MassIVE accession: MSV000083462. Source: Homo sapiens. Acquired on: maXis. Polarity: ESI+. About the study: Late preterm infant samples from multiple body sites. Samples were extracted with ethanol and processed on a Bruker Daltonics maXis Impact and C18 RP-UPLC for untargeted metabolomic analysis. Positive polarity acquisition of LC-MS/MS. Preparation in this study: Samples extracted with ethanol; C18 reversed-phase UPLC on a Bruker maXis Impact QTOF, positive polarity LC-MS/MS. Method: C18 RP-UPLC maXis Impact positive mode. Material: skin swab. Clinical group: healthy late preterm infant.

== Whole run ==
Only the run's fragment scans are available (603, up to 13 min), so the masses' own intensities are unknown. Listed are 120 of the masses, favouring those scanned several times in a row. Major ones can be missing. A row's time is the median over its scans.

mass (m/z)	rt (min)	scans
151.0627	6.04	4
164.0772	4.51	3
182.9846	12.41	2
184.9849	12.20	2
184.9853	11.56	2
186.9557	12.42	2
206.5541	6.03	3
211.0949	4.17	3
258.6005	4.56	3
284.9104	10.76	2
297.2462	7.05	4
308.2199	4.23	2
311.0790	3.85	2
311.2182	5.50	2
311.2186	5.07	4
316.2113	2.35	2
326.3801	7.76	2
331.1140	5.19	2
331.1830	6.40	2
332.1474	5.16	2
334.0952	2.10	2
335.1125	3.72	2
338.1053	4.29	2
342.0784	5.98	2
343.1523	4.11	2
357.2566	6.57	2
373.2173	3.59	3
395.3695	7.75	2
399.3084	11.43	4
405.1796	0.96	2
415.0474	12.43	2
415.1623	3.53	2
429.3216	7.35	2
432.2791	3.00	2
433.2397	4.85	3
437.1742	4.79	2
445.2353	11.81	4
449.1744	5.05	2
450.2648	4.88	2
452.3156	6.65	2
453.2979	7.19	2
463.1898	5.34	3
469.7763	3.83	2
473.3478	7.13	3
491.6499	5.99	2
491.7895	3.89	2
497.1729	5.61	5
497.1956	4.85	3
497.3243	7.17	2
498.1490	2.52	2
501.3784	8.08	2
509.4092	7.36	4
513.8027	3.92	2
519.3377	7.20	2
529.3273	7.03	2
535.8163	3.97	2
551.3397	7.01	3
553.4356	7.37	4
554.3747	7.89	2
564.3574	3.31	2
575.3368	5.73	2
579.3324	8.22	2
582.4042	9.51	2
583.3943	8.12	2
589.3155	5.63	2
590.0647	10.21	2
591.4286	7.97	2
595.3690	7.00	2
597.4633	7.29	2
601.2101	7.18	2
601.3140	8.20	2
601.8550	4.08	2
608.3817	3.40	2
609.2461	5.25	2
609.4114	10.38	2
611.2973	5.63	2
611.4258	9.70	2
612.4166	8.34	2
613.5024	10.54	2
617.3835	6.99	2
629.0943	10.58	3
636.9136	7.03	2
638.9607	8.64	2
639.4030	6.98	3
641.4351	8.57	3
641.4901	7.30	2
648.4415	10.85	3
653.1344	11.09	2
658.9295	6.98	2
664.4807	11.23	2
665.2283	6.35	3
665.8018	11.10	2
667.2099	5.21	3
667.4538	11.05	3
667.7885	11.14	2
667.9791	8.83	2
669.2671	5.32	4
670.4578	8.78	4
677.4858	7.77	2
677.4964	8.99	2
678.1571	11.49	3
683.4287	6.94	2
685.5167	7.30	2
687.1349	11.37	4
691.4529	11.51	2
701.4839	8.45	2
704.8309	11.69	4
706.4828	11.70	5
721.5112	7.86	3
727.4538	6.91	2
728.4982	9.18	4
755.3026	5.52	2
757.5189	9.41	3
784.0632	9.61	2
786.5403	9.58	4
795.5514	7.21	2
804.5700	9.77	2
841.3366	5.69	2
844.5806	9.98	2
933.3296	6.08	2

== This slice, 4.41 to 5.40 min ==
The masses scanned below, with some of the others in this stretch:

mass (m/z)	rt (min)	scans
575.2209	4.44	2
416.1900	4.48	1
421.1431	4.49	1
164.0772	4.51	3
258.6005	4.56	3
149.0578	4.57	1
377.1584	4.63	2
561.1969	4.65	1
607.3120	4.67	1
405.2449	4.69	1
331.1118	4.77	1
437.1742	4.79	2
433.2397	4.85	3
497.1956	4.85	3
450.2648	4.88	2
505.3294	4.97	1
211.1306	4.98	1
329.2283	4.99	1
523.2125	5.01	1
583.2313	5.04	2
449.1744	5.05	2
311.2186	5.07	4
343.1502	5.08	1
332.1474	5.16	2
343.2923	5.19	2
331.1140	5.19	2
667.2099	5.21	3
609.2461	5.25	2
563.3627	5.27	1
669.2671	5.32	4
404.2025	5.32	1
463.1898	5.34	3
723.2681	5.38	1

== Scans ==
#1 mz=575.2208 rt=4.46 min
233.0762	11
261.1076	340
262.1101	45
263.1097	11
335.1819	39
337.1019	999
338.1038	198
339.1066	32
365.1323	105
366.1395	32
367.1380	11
Tentative composition C31H36NaO9+. (p = 0.60)

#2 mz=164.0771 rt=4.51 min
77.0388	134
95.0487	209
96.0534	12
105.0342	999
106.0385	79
The ion is C10H11O2+. The selected precursor is its M+1 isotope peak. (p = 0.95)

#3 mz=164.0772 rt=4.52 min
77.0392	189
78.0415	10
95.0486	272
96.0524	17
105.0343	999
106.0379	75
The ion is C10H11O2+. The selected precursor is its M+1 isotope peak. (p = 0.93)

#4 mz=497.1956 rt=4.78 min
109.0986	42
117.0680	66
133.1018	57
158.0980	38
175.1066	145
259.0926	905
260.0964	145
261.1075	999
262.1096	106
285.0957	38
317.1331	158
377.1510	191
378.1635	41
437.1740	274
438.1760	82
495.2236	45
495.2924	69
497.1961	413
Mass differences fit C2H4O2 to 437.1740, C6H12O6 to 317.1331. Likely formula C22H34O11 ([M+Na]+, ion C22H34NaO11+). This scan alone may not settle the call. (p = 0.87)

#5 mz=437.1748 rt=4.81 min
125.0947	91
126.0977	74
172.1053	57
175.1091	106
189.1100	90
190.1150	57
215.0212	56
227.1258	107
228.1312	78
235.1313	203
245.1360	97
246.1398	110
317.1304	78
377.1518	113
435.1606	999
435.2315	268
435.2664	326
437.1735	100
Mass differences fit C2H4O2 to 377.1518. Likely formula C20H30O9 ([M+Na]+, ion C20H30NaO9+).

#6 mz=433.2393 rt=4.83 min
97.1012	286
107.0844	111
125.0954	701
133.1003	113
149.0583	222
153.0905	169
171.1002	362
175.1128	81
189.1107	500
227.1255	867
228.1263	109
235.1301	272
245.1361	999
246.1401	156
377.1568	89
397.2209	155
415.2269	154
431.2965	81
Mass differences fit H2O to 415.2269, 2 H2O to 397.2209. Tentative composition C21H37O9+.

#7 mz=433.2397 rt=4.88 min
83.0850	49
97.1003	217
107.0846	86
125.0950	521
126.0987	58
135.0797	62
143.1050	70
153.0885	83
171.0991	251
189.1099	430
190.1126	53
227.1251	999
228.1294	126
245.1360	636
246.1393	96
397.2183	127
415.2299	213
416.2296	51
Mass differences fit H2O to 415.2299, 2 H2O to 397.2183. Tentative composition C21H37O9+. This scan alone may not settle the call. Some main peaks are unassigned, so the spectrum may be mixed.

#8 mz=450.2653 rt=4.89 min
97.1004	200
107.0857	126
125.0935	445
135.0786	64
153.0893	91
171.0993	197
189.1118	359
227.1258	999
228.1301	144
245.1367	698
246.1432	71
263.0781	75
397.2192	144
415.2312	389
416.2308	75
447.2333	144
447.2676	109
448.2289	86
Mass differences fit H2O + NH3 to 415.2312. Tentative composition C21H40NO9+.

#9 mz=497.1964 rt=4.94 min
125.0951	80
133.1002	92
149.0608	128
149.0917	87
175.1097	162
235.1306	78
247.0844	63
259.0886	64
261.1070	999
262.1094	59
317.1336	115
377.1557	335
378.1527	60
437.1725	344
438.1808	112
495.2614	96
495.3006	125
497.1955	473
Likely metal adduct ion. (p = 0.51)

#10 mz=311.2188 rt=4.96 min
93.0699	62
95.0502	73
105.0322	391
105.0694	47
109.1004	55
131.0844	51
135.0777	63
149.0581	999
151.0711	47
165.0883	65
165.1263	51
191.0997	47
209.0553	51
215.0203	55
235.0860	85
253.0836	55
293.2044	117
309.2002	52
Likely formula C18H30O4 ([M+H]+, ion C18H31O4+). (p = 0.75)

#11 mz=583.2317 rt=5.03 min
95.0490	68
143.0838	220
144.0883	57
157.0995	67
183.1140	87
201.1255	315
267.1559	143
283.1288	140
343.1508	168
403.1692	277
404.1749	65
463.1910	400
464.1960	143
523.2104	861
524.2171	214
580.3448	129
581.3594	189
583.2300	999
Mass differences fit C2H4O2 to 523.2104, C6H12O6 to 403.1692. Likely formula C26H40O13 ([M+Na]+, ion C26H40NaO13+). (p = 0.72)

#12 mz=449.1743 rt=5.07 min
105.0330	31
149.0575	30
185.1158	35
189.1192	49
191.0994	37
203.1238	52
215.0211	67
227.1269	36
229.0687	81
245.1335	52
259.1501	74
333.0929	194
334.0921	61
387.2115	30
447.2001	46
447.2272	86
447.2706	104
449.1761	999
Tentative composition C21H30NaO9+. This scan alone may not settle the call. (p = 0.81)

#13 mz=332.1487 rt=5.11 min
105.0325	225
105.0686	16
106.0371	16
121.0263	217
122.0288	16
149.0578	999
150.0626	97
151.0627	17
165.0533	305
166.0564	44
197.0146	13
The ion is C18H22NO5+. This scan alone may not settle the call. Some main peaks are unassigned, so the spectrum may be mixed.

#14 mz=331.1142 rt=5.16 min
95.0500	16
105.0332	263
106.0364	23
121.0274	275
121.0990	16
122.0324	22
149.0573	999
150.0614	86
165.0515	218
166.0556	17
Likely formula C18H18O6 ([M+H]+, ion C18H19O6+). Some main peaks are unassigned, so the spectrum may be mixed.

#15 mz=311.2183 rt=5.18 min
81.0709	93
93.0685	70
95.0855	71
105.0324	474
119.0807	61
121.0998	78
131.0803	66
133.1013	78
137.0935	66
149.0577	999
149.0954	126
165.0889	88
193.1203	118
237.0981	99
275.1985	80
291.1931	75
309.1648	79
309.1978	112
The ion is C18H31O4+. This scan alone may not settle the call. Some main peaks are unassigned, so the spectrum may be mixed.

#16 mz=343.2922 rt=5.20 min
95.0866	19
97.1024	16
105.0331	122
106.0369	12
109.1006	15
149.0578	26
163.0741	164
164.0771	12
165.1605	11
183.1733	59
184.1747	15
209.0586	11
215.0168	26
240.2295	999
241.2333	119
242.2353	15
The ion is C19H39N2O3+. This scan alone may not settle the call. Some main peaks are unassigned, so the spectrum may be mixed.

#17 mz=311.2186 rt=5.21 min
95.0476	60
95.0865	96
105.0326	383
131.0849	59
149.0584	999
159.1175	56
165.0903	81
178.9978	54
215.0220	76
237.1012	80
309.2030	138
Tentative composition C18H31O4+. This scan alone may not settle the call. (p = 0.82)

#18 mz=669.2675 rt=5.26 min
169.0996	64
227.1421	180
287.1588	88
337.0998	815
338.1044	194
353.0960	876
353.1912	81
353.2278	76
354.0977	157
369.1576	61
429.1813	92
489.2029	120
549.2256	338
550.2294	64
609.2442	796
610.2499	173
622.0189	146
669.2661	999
Mass differences fit C2H4O2 to 609.2442, C6H12O6 to 489.2029. Tentative composition C30H46NaO15+. (p = 0.69)

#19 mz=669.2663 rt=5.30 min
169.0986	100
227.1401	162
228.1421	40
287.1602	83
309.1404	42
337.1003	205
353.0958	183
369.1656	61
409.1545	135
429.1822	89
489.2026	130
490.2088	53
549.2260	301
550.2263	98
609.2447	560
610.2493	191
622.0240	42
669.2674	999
Mass differences fit C2H4O2 to 609.2447, C6H12O6 to 489.2026. Tentative composition C30H46NaO15+. This scan alone may not settle the call. (p = 0.65)

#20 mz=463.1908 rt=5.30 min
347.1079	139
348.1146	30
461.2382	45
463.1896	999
Likely formula C22H32O9 ([M+Na]+, ion C22H32NaO9+). (p = 0.85)

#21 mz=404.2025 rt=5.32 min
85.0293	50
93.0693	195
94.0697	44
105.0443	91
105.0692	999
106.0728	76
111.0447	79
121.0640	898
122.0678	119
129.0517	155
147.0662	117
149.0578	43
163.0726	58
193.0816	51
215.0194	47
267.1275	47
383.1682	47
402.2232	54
Low-mass fragments fit 85.0293 C4H5O2+. Formula candidates: C17H30N3O8+, score 0.13. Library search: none.

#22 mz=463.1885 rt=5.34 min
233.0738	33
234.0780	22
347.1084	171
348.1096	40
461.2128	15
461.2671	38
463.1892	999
Tentative composition C22H32NaO9+. This scan alone may not settle the call. (p = 0.75)

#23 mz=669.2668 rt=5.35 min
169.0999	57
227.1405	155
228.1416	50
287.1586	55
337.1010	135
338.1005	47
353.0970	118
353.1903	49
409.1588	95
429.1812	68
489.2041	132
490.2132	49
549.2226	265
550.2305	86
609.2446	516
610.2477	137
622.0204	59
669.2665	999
Mass differences fit C2H4O2 to 609.2446, C6H12O6 to 489.2041. Tentative composition C30H46NaO15+. This scan alone may not settle the call. (p = 0.69)

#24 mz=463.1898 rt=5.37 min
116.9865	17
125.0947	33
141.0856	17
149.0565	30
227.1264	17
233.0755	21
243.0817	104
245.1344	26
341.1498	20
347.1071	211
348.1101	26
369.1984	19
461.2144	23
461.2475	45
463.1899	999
Likely formula C22H32O9 ([M+Na]+, ion C22H32NaO9+). (p = 0.80)

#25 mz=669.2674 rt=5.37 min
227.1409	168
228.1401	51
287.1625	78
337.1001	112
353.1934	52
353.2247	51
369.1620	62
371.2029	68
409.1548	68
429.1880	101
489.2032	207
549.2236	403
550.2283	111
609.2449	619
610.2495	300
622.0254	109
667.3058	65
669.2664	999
Mass differences fit C2H4O2 to 609.2449, C6H12O6 to 489.2032. Tentative composition C30H46NaO15+. This scan alone may not settle the call.

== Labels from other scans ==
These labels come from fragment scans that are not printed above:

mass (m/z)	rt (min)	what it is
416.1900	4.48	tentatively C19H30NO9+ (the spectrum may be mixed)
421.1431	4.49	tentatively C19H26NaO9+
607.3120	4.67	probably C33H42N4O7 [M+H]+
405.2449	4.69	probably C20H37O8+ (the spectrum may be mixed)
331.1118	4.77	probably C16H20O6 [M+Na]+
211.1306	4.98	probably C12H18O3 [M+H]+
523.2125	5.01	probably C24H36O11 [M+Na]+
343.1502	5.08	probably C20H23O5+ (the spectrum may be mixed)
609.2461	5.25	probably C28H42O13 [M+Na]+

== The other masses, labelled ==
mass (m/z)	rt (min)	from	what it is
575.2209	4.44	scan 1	tentatively C31H36NaO9+
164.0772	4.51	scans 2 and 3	perhaps an isotope peak of C10H11O2+
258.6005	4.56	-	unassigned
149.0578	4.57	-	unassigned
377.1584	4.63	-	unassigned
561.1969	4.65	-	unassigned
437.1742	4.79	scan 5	probably C20H30O9 [M+Na]+
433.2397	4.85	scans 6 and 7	tentatively C21H37O9+
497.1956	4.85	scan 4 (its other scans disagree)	probably C22H34O11 [M+Na]+
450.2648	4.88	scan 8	tentatively C21H40NO9+
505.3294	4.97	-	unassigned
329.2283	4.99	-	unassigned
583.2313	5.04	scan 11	probably C26H40O13 [M+Na]+
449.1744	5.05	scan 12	tentatively C21H30NaO9+
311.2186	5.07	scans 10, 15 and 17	probably C18H30O4 [M+H]+
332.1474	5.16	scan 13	probably C18H22NO5+ (the spectrum may be mixed)
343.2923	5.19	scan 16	probably C19H39N2O3+ (the spectrum may be mixed)
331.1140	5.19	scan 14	probably C18H18O6 [M+H]+ (the spectrum may be mixed)
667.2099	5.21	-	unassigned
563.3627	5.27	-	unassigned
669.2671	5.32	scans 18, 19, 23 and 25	tentatively C30H46NaO15+
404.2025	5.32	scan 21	unassigned
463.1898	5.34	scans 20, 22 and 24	probably C22H32O9 [M+Na]+
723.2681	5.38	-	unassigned